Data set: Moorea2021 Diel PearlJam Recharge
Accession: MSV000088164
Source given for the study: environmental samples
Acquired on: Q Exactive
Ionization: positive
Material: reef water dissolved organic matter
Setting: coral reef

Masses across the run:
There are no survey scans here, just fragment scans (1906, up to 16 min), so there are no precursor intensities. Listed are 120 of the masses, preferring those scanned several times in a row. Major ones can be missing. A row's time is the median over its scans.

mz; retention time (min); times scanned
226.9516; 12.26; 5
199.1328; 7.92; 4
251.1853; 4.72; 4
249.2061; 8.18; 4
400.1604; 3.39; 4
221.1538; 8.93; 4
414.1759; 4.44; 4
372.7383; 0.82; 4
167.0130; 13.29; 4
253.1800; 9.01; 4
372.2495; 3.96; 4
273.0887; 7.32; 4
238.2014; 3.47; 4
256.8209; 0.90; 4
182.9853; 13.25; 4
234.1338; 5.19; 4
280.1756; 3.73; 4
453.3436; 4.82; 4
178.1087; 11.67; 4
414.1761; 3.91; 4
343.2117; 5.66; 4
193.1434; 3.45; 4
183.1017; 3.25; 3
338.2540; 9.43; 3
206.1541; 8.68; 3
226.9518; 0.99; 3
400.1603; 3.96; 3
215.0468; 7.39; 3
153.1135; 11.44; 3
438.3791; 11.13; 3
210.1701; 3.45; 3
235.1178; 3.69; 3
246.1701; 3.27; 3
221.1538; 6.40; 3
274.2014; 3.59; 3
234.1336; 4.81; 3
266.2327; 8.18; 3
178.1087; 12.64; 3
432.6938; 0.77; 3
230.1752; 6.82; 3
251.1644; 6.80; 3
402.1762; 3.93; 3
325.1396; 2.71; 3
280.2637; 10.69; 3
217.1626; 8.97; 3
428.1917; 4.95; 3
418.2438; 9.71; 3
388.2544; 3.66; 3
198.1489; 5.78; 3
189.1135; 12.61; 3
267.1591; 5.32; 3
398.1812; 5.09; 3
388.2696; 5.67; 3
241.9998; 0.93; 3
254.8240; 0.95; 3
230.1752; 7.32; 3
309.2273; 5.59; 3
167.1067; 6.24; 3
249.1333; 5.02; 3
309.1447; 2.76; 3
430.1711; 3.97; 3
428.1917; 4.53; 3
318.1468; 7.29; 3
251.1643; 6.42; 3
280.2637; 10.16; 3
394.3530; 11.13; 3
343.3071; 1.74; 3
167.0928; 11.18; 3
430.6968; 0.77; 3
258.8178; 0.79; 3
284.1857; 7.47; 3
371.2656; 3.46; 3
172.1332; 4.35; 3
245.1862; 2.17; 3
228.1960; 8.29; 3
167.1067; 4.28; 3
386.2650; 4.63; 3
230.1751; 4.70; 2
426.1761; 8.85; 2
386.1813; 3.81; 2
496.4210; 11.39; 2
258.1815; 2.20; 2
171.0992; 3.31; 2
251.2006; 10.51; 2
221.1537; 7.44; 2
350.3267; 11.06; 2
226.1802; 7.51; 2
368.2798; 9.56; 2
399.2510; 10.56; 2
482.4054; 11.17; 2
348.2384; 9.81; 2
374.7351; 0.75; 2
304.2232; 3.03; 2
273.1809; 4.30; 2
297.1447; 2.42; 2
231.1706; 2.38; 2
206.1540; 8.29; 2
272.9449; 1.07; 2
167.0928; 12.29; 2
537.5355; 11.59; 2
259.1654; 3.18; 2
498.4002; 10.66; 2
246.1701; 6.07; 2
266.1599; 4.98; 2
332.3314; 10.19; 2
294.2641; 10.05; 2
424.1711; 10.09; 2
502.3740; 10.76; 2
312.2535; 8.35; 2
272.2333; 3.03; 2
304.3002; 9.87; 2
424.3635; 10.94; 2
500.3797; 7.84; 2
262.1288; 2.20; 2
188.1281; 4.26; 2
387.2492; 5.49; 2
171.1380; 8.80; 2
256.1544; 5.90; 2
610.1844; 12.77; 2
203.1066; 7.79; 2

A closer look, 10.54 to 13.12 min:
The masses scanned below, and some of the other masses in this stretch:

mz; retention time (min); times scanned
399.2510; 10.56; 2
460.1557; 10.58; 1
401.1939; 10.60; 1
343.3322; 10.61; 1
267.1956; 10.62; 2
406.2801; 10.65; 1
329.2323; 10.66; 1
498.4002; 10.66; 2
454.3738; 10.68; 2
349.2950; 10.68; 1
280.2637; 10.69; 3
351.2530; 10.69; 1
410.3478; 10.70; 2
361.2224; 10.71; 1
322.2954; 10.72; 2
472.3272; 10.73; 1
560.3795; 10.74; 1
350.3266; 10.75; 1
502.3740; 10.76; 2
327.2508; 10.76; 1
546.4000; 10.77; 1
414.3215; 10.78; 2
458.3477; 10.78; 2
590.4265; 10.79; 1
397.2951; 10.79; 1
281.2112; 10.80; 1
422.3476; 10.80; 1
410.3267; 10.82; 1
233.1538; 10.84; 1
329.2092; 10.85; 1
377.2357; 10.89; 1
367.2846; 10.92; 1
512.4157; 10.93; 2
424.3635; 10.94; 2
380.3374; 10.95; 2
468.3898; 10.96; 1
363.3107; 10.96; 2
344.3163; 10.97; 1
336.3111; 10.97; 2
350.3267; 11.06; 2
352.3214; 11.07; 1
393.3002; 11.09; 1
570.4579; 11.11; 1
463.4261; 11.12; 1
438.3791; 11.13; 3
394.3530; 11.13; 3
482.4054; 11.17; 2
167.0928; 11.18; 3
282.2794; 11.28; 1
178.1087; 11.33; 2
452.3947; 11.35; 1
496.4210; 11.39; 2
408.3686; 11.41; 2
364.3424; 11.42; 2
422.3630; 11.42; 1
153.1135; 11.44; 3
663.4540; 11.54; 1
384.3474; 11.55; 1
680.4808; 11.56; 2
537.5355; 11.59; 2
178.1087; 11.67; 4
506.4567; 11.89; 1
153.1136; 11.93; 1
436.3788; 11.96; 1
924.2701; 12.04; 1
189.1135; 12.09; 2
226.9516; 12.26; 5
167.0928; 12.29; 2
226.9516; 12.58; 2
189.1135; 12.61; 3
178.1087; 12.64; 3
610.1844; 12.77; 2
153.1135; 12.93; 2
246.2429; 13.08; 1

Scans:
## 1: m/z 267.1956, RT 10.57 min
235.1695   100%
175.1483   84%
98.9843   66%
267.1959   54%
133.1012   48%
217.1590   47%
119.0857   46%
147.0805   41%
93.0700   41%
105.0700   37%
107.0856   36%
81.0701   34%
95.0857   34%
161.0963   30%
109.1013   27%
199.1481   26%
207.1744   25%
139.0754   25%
C16H27O3+; most likely C16H26O3 as [M+H]+. No structure assigned.
Peak assignments: 81.0701 = C6H9+; 93.0700 = C7H9+; 95.0857 = C7H11+; 105.0700 = C8H9+; 107.0856 = C8H11+; 109.1013 = C8H13+; 119.0857 = C9H11+; 133.1012 = C10H13+; 139.0754 = C8H11O2+; 175.1483 = C13H19+; 199.1481 = C15H19+; 207.1744 = C14H23O+; 217.1590 = C15H21O+; 235.1695 = C15H23O2+; 267.1959 = precursor

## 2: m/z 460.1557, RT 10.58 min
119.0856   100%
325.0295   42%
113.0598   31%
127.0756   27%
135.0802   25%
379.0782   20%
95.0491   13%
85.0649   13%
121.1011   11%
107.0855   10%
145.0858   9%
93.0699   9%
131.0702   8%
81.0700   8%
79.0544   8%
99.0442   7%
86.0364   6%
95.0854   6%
By mass alone: 145.0858 C7H13O3+, 135.0802 C9H11O+, 131.0702 C6H11O3+, 127.0756 C7H11O2+, 121.1011 C9H13+, 119.0856 C9H11+, 113.0598 C6H9O2+, 107.0855 C8H11+, 99.0442 C5H7O2+, 95.0854 C7H11+, 95.0491 C6H7O+, 93.0699 C7H9+, 85.0649 C5H9O+, 81.0700 C6H9+, 79.0544 C6H7+. Formula candidates: C18H26N3O11+ 0.19; C30H22NO4+ 0.09. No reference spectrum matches.

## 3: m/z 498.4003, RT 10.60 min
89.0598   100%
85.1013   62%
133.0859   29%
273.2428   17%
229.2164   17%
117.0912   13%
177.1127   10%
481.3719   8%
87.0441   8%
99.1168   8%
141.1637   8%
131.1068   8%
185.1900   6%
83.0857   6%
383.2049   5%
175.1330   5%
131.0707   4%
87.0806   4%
[M+NH4]+ of C25H52O8; a weak lead is CCCCCCCCCCCOCCOCCOCCOCCOCCOCCOCCO or something close to it.
Peak assignments: 83.0857 = C6H11+; 85.1013 = C6H13+; 87.0441 = C4H7O2+; 89.0598 = C4H9O2+; 99.1168 = C7H15+; 117.0912 = C6H13O2+; 131.0707 = C6H11O3+; 131.1068 = C7H15O2+; 133.0859 = C6H13O3+; 141.1637 = C10H21+; 175.1330 = C9H19O3+; 177.1127 = C8H17O4+; 185.1900 = C12H25O+; 229.2164 = C14H29O2+; 273.2428 = C16H33O3+

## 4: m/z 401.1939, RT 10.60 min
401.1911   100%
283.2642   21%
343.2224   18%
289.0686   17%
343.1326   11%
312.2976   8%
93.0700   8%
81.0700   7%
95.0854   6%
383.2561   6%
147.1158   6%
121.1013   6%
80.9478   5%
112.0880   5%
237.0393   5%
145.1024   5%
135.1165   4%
By mass alone: 135.1165 C10H15+, 121.1013 C9H13+, 95.0854 C7H11+, 93.0700 C7H9+, 81.0700 C6H9+. Formula: undetermined. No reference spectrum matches.

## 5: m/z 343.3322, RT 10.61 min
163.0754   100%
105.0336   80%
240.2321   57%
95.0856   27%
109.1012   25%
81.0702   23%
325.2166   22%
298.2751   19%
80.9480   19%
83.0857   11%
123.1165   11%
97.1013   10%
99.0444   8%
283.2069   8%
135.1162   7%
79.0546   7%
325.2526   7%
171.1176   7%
Losses from the precursor: C2H7N to 298.2751. Formula candidates: C20H43N2O2+ 0.63. Top candidate: [M+H]+ of C20H42N2O2. Assuming C20H43N2O2+: assigned ions: 298.2751 C18H36NO2+, 240.2321 C15H30NO+, 135.1162 C10H15+, 123.1165 C9H15+, 109.1012 C8H13+, 99.0444 C5H7O2+, 97.1013 C7H13+, 95.0856 C7H11+, 83.0857 C6H11+, 81.0702 C6H9+, 79.0546 C6H7+. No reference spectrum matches.

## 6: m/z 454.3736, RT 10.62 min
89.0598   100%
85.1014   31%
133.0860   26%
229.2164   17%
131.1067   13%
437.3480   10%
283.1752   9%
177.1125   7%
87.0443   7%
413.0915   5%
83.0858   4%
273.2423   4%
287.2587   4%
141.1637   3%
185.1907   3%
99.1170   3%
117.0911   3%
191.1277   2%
[M+NH4]+ of C23H48O7; a weak lead is CCCCCCCCCCCOCCOCCOCCOCCOCCOCCO or something close to it.
Peak assignments: 83.0858 = C6H11+; 85.1014 = C6H13+; 87.0443 = C4H7O2+; 89.0598 = C4H9O2+; 131.1067 = C7H15O2+; 133.0860 = C6H13O3+; 177.1125 = C8H17O4+; 229.2164 = C14H29O2+; 283.1752 = C12H27O7+; 437.3480 = C23H49O7+

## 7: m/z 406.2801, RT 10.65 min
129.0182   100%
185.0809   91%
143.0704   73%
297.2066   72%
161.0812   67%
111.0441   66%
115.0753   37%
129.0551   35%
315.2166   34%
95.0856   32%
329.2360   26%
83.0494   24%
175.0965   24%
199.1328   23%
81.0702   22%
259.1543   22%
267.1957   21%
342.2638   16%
C20H40NO7+; most likely C20H36O7 as [M+NH4]+. No structure assigned.
Peak assignments: 81.0702 = C6H9+; 83.0494 = C5H7O+; 95.0856 = C7H11+; 111.0441 = C6H7O2+; 115.0753 = C6H11O2+; 129.0182 = C5H5O4+; 129.0551 = C6H9O3+; 143.0704 = C7H11O3+; 161.0812 = C7H13O4+; 175.0965 = C8H15O4+; 185.0809 = C9H13O4+; 199.1328 = C11H19O3+; 259.1543 = C13H23O5+; 297.2066 = C17H29O4+; 315.2166 = C17H31O5+; 342.2638 = C19H36NO4+

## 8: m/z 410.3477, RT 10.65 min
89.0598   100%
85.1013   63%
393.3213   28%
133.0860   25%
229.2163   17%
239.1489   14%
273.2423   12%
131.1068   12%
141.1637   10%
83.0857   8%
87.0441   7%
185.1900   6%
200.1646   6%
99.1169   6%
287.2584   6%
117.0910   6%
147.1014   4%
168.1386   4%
[M+NH4]+ of C21H44O6; a weak lead is 2-[2-[2-[2-(2-undecoxyethoxy)ethoxy]ethoxy]ethoxy]ethanol, CCCCCCCCCCCOCCOCCOCCOCCOCCO or something close to it.
Peak assignments: 83.0857 = C6H11+; 85.1013 = C6H13+; 87.0441 = C4H7O2+; 99.1169 = C7H15+; 117.0910 = C6H13O2+; 131.1068 = C7H15O2+; 141.1637 = C10H21+; 147.1014 = C7H15O3+; 185.1900 = C12H25O+; 200.1646 = C11H22NO2+; 239.1489 = C10H23O6+; 393.3213 = C21H45O6+

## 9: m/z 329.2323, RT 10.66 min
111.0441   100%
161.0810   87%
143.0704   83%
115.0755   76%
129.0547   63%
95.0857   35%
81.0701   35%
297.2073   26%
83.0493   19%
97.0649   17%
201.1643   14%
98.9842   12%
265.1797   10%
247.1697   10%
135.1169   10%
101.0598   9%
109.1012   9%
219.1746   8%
C18H33O5+; most likely C18H32O5 as [M+H]+. No structure assigned.
Peak assignments: 81.0701 = C6H9+; 83.0493 = C5H7O+; 95.0857 = C7H11+; 97.0649 = C6H9O+; 101.0598 = C5H9O2+; 109.1012 = C8H13+; 111.0441 = C6H7O2+; 115.0755 = C6H11O2+; 129.0547 = C6H9O3+; 135.1169 = C10H15+; 143.0704 = C7H11O3+; 161.0810 = C7H13O4+; 201.1643 = C15H21+; 219.1746 = C15H23O+; 247.1697 = C16H23O2+; 265.1797 = C16H25O3+; 297.2073 = C17H29O4+

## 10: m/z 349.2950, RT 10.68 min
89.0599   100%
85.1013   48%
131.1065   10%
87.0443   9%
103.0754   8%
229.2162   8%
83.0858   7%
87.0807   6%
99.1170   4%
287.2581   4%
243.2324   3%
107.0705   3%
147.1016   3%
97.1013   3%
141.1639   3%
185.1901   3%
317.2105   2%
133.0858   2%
C19H41O5+; most likely C19H40O5 as [M+H]+. No structure assigned.
Chance of each structure for C19H40O5 [M+H]+: CCCCCCCCCCOCCOCCOCCOCC(C)O (in silico) 8%; CCCCCCCCCCOCC(C)OCCOCCOCCO (in silico) 3%; CCCCCCCCCCOCCOCCOCCOCCCO (in silico) 3%; something else 86%
Peak assignments: 83.0858 = C6H11+; 85.1013 = C6H13+; 87.0443 = C4H7O2+; 87.0807 = C5H11O+; 99.1170 = C7H15+; 103.0754 = C5H11O2+; 131.1065 = C7H15O2+; 229.2162 = C14H29O2+

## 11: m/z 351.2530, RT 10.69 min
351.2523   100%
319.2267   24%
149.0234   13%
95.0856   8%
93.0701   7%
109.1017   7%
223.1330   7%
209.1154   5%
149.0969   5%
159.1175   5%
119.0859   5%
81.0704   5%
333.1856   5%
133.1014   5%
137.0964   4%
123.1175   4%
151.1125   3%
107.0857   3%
C21H35O4+; most likely C21H34O4 as [M+H]+. No structure assigned.
Peak assignments: 81.0704 = C6H9+; 93.0701 = C7H9+; 95.0856 = C7H11+; 107.0857 = C8H11+; 109.1017 = C8H13+; 119.0859 = C9H11+; 123.1175 = C9H15+; 133.1014 = C10H13+; 137.0964 = C9H13O+; 149.0234 = C8H5O3+; 149.0969 = C10H13O+; 151.1125 = C10H15O+; 159.1175 = C12H15+; 223.1330 = C13H19O3+; 319.2267 = C20H31O3+; 351.2523 = precursor

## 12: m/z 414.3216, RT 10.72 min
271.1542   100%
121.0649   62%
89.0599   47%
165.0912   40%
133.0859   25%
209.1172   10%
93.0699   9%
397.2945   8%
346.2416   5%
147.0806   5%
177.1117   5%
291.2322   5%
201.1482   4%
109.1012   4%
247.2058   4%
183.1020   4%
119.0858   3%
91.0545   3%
C23H44NO5+; most likely C23H40O5 as [M+NH4]+. No structure assigned.
Peak assignments: 93.0699 = C7H9+; 121.0649 = C8H9O+; 147.0806 = C10H11O+; 165.0912 = C10H13O2+; 201.1482 = C11H21O3+; 209.1172 = C12H17O3+; 271.1542 = C14H23O5+; 397.2945 = C23H41O5+

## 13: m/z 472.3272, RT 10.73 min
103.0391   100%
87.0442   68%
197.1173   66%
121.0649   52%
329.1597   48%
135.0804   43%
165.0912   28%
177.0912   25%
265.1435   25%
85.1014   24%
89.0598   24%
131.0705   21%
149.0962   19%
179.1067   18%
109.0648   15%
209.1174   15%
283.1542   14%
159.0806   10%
[M+NH4]+ of C25H42O7; a weak lead is CCCCCCCCCc1ccc(OCCOCCOCCOCCOCC(=O)O)cc1 or something close to it.
Chance of each structure for C25H42O7 [M+NH4]+: CCCCCCCCCc1ccc(OCCOCCOCCOCCOCC(=O)O)cc1 21%; CCC(C)CCC(CC)c1ccc(OCCOCCOCCOCCOCC(=O)O)cc1 9%; CCCCCCC(C)(C)c1ccc(OCCOCCOCCOCCOCC(=O)O)cc1 (in silico) 5%; something else 65%
Peak assignments: 85.1014 = C6H13+; 87.0442 = C4H7O2+; 103.0391 = C4H7O3+; 109.0648 = C7H9O+; 121.0649 = C8H9O+; 131.0705 = C6H11O3+; 135.0804 = C9H11O+; 149.0962 = C10H13O+; 159.0806 = C11H11O+; 165.0912 = C10H13O2+; 177.0912 = C11H13O2+; 179.1067 = C11H15O2+; 197.1173 = C11H17O3+; 209.1174 = C12H17O3+; 283.1542 = C15H23O5+; 329.1597 = C16H25O7+

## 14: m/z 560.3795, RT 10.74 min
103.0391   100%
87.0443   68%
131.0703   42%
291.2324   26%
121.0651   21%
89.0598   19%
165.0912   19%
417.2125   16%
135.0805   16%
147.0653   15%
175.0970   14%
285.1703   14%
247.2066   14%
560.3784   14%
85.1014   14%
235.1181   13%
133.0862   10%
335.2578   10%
[M+NH4]+ of C29H50O9; a weak lead is CCCCCCCCCc1ccc(OCCOCCOCCOCCOCCOCCOCC(=O)O)cc1 or something close to it.
Chance of each structure for C29H50O9 [M+NH4]+: CCCCCCCCCc1ccc(OCCOCCOCCOCCOCCOCCOCC(=O)O)cc1 36%; CCC(C)CCC(CC)c1ccc(OCCOCCOCCOCCOCCOCCOCC(=O)O)cc1 8%; something else 56%
Peak assignments: 85.1014 = C6H13+; 87.0443 = C4H7O2+; 89.0598 = C4H9O2+; 103.0391 = C4H7O3+; 121.0651 = C8H9O+; 131.0703 = C6H11O3+; 133.0862 = C6H13O3+; 135.0805 = C9H11O+; 147.0653 = C6H11O4+; 165.0912 = C10H13O2+; 175.0970 = C8H15O4+; 235.1181 = C10H19O6+; 247.2066 = C17H27O+; 285.1703 = C15H25O5+; 291.2324 = C19H31O2+; 335.2578 = C21H35O3+; 417.2125 = C20H33O9+; 560.3784 = precursor

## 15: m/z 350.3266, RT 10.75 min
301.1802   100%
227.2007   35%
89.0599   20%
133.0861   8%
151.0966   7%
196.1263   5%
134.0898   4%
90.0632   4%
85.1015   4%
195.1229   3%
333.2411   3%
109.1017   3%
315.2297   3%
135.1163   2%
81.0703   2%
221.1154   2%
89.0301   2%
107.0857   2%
C19H44NO4+; most likely C19H40O4 as [M+NH4]+. No structure assigned. Much of the strong signal is not assigned to this ion.

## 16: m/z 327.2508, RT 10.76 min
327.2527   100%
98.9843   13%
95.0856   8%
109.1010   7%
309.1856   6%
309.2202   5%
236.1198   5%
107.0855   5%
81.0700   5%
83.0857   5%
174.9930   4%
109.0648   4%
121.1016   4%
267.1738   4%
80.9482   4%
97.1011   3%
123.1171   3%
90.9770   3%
Composition C17H36NaO4+; not identified further. This ion alone may not settle the call.

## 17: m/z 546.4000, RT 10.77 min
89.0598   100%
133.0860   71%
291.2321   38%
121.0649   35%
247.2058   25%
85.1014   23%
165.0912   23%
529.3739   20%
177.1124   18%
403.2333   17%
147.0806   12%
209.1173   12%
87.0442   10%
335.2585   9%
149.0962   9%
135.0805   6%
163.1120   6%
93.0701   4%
[M+NH4]+ of C29H52O8; a weak lead is CCCCCCCCCc1ccc(OCCOCCOCCOCCOCCOCCOCCO)cc1 or something close to it.
Chance of each structure for C29H52O8 [M+NH4]+: CCCCCCCCCc1ccc(OCCOCCOCCOCCOCCOCCOCCO)cc1 22%; CCCCCCC(C)(C)c1ccc(OCCOCCOCCOCCOCCOCCOCCO)cc1 18%; something else 60%
Peak assignments: 85.1014 = C6H13+; 87.0442 = C4H7O2+; 93.0701 = C7H9+; 121.0649 = C8H9O+; 135.0805 = C9H11O+; 147.0806 = C10H11O+; 149.0962 = C10H13O+; 163.1120 = C11H15O+; 165.0912 = C10H13O2+; 209.1173 = C12H17O3+; 247.2058 = C17H27O+; 291.2321 = C19H31O2+; 403.2333 = C20H35O8+; 529.3739 = C29H53O8+

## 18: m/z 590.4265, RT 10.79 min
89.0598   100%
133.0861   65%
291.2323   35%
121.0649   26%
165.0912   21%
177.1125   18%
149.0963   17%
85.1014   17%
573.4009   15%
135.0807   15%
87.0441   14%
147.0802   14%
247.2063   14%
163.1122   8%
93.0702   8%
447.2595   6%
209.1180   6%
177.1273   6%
[M+NH4]+ of C31H56O9; a weak lead is CCCCCCCCCc1ccc(OCCOCCOCCOCCOCCOCCOCCOCCO)cc1 or something close to it.
Chance of each structure for C31H56O9 [M+NH4]+: CCCCCCCCCc1ccc(OCCOCCOCCOCCOCCOCCOCCOCCO)cc1 30%; CCCCCCC(C)(C)c1ccc(OCCOCCOCCOCCOCCOCCOCCOCCO)cc1 20%; something else 50%
Peak assignments: 85.1014 = C6H13+; 87.0441 = C4H7O2+; 93.0702 = C7H9+; 121.0649 = C8H9O+; 135.0807 = C9H11O+; 147.0802 = C10H11O+; 149.0963 = C10H13O+; 163.1122 = C11H15O+; 165.0912 = C10H13O2+; 177.1273 = C12H17O+; 209.1180 = C12H17O3+; 247.2063 = C17H27O+; 291.2323 = C19H31O2+; 447.2595 = C22H39O9+; 573.4009 = C31H57O9+

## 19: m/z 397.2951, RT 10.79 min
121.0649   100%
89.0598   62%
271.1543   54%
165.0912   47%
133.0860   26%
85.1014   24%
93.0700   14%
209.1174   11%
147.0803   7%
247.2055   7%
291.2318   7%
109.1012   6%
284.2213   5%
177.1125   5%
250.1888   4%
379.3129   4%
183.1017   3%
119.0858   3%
Comes out with scan 12, and together they fit one molecule, C23H40O5, as [M+NH4]+ there and [M+H]+ here. The ion is then C23H41O5+.
Chance of each structure for C23H40O5 [M+H]+: CCCCCCC(C)(C)c1ccc(OCCOCCOCCOCCO)cc1 25%; nonoxynol 4, CCCCCCCCCc1ccc(OCCOCCOCCOCCO)cc1 19%; something else 56%
Peak assignments: 85.1014 = C6H13+; 93.0700 = C7H9+; 109.1012 = C8H13+; 121.0649 = C8H9O+; 147.0803 = C10H11O+; 165.0912 = C10H13O2+; 209.1174 = C12H17O3+; 247.2055 = C17H27O+; 271.1543 = C14H23O5+; 291.2318 = C19H31O2+

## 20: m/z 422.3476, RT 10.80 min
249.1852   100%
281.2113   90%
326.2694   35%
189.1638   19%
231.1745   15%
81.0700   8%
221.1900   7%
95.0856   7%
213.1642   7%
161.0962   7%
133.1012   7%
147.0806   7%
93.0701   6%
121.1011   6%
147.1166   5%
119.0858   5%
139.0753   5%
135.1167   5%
Composition C22H48NO6+; not identified further. This scan alone may not settle the call. Much of the strong signal is not assigned to this ion.

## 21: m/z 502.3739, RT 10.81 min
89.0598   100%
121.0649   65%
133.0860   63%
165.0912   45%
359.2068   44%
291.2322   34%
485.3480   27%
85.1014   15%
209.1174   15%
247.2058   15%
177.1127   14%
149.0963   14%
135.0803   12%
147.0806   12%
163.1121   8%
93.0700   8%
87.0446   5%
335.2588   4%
C27H52NO7+; most likely C27H48O7 as [M+NH4]+. No structure assigned.
Chance of each structure for C27H48O7 [M+NH4]+: CCCCCCC(C)(C)c1ccc(OCCOCCOCCOCCOCCOCCO)cc1 21%; CCCCCCCCCc1ccc(OCCOCCOCCOCCOCCOCCO)cc1 14%; something else 65%
Peak assignments: 85.1014 = C6H13+; 87.0446 = C4H7O2+; 93.0700 = C7H9+; 121.0649 = C8H9O+; 135.0803 = C9H11O+; 147.0806 = C10H11O+; 149.0963 = C10H13O+; 163.1121 = C11H15O+; 165.0912 = C10H13O2+; 209.1174 = C12H17O3+; 247.2058 = C17H27O+; 359.2068 = C18H31O7+; 485.3480 = C27H49O7+

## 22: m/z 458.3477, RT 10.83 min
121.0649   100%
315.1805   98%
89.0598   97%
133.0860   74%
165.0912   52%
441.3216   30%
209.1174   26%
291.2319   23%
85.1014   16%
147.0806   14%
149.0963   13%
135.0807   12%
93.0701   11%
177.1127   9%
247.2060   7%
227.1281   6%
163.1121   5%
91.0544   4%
C25H48NO6+; most likely C25H44O6 as [M+NH4]+. No structure assigned.
Chance of each structure for C25H44O6 [M+NH4]+: CCCCCCC(C)(C)c1ccc(OCCOCCOCCOCCOCCO)cc1 28%; CCCCCCCCCc1ccc(OCCOCCOCCOCCOCCO)cc1 14%; something else 58%
Peak assignments: 85.1014 = C6H13+; 91.0544 = C7H7+; 93.0701 = C7H9+; 121.0649 = C8H9O+; 135.0807 = C9H11O+; 147.0806 = C10H11O+; 149.0963 = C10H13O+; 163.1121 = C11H15O+; 165.0912 = C10H13O2+; 209.1174 = C12H17O3+; 227.1281 = C12H19O4+; 247.2060 = C17H27O+; 315.1805 = C16H27O6+; 441.3216 = C25H45O6+

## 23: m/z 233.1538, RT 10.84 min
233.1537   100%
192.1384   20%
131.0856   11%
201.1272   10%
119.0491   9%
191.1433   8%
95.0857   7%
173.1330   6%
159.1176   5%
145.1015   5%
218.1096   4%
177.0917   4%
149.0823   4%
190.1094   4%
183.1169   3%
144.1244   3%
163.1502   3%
Composition C15H21O2+; not identified further.
Peak assignments: 95.0857 = C7H11+; 119.0491 = C8H7O+; 131.0856 = C10H11+; 145.1015 = C11H13+; 159.1176 = C12H15+; 173.1330 = C13H17+; 177.0917 = C11H13O2+; 183.1169 = C14H15+; 191.1433 = C13H19O+; 201.1272 = C14H17O+; 233.1537 = precursor

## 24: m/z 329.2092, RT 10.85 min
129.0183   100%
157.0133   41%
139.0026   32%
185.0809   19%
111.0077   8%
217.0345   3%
Composition C19H30NaO3+; not identified further. This ion alone may not settle the call. Much of the strong signal is not assigned to this ion.

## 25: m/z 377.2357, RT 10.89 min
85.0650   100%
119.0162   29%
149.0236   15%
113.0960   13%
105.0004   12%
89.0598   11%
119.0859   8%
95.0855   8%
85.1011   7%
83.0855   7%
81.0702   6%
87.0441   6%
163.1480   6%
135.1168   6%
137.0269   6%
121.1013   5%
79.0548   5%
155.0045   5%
C19H37O5S+; most likely C19H36O5S as [M+H]+. No structure assigned. This scan alone may not settle the call.
Peak assignments: 79.0548 = C6H7+; 81.0702 = C6H9+; 83.0855 = C6H11+; 85.0650 = C5H9O+; 85.1011 = C6H13+; 87.0441 = C4H7O2+; 95.0855 = C7H11+; 105.0004 = C3H5O2S+; 113.0960 = C7H13O+; 119.0162 = C4H7O2S+; 119.0859 = C9H11+; 121.1013 = C9H13+; 135.1168 = C10H15+; 137.0269 = C4H9O3S+; 163.1480 = C12H19+

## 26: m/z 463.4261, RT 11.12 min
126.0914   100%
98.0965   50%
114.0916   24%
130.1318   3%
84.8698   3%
Formula candidates: C29H55N2O2+ 0.82. Top candidate: [M+H]+ of C29H54N2O2. Assuming C29H55N2O2+: fragments: 126.0914 C7H12NO+, 114.0916 C6H12NO+, 98.0965 C6H12N+. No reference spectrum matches.

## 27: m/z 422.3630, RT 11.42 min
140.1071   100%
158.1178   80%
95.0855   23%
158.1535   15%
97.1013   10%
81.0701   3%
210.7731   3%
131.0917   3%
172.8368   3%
C26H48NO3+; most likely C26H47NO3 as [M+H]+. No structure assigned.
Peak assignments: 95.0855 = C7H11+; 97.1013 = C7H13+; 140.1071 = C8H14NO+; 158.1178 = C8H16NO2+; 158.1535 = C9H20NO+

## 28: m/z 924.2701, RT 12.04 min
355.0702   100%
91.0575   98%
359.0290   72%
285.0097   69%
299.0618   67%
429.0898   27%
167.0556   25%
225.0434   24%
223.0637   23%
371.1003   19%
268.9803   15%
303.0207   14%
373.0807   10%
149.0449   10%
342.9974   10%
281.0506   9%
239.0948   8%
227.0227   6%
Reads as siloxane background ion.

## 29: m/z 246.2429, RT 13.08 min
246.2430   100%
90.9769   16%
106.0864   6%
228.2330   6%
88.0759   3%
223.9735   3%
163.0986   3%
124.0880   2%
Composition C14H32NO2+; not identified further.

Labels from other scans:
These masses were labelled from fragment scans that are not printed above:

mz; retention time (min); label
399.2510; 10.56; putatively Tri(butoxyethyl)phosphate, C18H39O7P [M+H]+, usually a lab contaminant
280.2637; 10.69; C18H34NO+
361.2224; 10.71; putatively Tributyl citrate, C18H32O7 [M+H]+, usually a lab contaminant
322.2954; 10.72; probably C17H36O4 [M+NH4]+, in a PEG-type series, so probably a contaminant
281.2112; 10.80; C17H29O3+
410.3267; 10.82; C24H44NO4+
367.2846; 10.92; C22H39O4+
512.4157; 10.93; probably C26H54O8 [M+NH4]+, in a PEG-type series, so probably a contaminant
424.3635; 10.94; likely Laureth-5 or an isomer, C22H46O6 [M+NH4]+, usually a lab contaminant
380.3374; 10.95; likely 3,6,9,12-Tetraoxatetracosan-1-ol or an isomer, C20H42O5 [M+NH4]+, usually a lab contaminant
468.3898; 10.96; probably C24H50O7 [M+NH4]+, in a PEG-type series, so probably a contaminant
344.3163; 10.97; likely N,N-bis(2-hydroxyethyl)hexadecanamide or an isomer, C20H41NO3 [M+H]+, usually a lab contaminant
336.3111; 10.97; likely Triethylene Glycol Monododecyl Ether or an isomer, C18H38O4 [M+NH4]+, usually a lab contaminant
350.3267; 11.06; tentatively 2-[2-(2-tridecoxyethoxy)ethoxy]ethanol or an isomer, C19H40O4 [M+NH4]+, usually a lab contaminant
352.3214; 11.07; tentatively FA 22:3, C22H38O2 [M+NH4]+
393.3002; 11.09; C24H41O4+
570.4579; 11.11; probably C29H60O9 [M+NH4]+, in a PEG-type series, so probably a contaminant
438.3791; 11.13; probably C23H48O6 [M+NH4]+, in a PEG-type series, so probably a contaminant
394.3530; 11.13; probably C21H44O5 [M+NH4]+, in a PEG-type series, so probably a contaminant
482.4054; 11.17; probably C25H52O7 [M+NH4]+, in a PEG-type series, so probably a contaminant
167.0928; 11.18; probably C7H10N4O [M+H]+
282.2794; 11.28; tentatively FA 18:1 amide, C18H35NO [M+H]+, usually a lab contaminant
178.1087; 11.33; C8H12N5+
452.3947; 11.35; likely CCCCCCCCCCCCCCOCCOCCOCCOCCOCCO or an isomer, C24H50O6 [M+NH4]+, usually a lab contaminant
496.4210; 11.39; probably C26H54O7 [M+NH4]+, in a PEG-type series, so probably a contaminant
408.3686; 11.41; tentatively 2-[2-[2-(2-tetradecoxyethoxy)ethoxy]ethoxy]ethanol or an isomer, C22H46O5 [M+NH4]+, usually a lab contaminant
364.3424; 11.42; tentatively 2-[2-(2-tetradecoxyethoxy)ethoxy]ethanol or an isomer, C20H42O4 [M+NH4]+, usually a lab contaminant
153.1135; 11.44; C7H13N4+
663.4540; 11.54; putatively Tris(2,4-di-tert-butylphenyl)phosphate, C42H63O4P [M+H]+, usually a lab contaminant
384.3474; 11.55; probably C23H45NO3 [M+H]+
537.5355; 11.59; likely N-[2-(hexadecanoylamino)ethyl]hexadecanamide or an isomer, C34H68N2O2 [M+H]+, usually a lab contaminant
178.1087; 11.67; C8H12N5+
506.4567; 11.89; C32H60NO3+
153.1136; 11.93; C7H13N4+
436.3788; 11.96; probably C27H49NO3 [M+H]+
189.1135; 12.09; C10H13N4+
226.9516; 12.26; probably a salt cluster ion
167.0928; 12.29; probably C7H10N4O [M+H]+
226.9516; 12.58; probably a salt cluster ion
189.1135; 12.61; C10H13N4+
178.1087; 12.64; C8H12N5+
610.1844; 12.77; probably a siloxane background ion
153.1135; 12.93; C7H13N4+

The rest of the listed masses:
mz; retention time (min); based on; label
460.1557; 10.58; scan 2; unassigned
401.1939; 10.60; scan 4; unassigned
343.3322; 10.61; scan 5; unassigned
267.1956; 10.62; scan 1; probably C16H26O3 [M+H]+
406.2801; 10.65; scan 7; probably C20H36O7 [M+NH4]+
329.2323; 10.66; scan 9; probably C18H32O5 [M+H]+
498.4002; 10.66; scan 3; tentatively CCCCCCCCCCCOCCOCCOCCOCCOCCOCCOCCO or an isomer, C25H52O8 [M+NH4]+, usually a lab contaminant
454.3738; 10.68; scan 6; tentatively CCCCCCCCCCCOCCOCCOCCOCCOCCOCCO or an isomer, C23H48O7 [M+NH4]+, usually a lab contaminant
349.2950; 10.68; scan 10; probably C19H40O5 [M+H]+
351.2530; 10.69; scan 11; probably C21H34O4 [M+H]+
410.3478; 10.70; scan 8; tentatively 2-[2-[2-[2-(2-undecoxyethoxy)ethoxy]ethoxy]ethoxy]ethanol or an isomer, C21H44O6 [M+NH4]+, usually a lab contaminant
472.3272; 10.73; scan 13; tentatively CCCCCCCCCc1ccc(OCCOCCOCCOCCOCC(=O)O)cc1 or an isomer, C25H42O7 [M+NH4]+, usually a lab contaminant
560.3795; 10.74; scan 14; tentatively CCCCCCCCCc1ccc(OCCOCCOCCOCCOCCOCCOCC(=O)O)cc1 or an isomer, C29H50O9 [M+NH4]+, usually a lab contaminant
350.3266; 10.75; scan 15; probably C19H40O4 [M+NH4]+ (the spectrum may be mixed), in a PEG-type series, so probably a contaminant
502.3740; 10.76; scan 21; probably C27H48O7 [M+NH4]+, in a PEG-type series, so probably a contaminant
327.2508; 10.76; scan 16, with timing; probably [M+Na]+ of the molecule that gives 322.2954 (C17H36O4), in a PEG-type series, so probably a contaminant
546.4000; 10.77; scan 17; tentatively CCCCCCCCCc1ccc(OCCOCCOCCOCCOCCOCCOCCO)cc1 or an isomer, C29H52O8 [M+NH4]+, usually a lab contaminant
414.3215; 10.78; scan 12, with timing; probably [M+NH4]+ of the molecule that gives 397.2951 (C23H40O5)
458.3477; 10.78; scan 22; probably C25H44O6 [M+NH4]+, in a PEG-type series, so probably a contaminant
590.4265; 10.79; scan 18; tentatively CCCCCCCCCc1ccc(OCCOCCOCCOCCOCCOCCOCCOCCO)cc1 or an isomer, C31H56O9 [M+NH4]+, usually a lab contaminant
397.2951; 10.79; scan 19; probably C23H40O5 [M+H]+
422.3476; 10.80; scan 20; probably C22H48NO6+ (the spectrum may be mixed)
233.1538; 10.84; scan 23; C15H21O2+
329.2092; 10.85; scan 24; probably C19H30NaO3+ (the spectrum may be mixed)
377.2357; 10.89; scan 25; probably C19H36O5S [M+H]+
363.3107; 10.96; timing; probably [M+H]+ of the molecule that gives 380.3374 (likely 3,6,9,12-Tetraoxatetracosan-1-ol or an isomer), usually a lab contaminant
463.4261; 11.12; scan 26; unassigned
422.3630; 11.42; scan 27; probably C26H47NO3 [M+H]+
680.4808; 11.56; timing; probably [M+NH4]+ of the molecule that gives 663.4540 (putatively Tris(2,4-di-tert-butylphenyl)phosphate), usually a lab contaminant
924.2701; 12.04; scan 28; probably a siloxane background ion
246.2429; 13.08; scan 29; probably C14H32NO2+

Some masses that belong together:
- At 10.72 min, 2 masses probably come from one molecule, C17H36O4, in a PEG-type series, so probably a contaminant: 322.2954 [M+NH4]+ and 327.2508 [M+Na]+.
- At 10.79 min, 2 masses probably come from one molecule, C23H40O5: 397.2951 [M+H]+ and 414.3215 [M+NH4]+.
- At 10.95 min, 2 masses probably come from one molecule, likely 3,6,9,12-Tetraoxatetracosan-1-ol or an isomer (C20H42O5), usually a lab contaminant: 380.3374 [M+NH4]+ and 363.3107 [M+H]+.
- At 11.54 min, 2 masses probably come from one molecule, putatively Tris(2,4-di-tert-butylphenyl)phosphate (C42H63O4P), usually a lab contaminant: 663.4540 [M+H]+ and 680.4808 [M+NH4]+.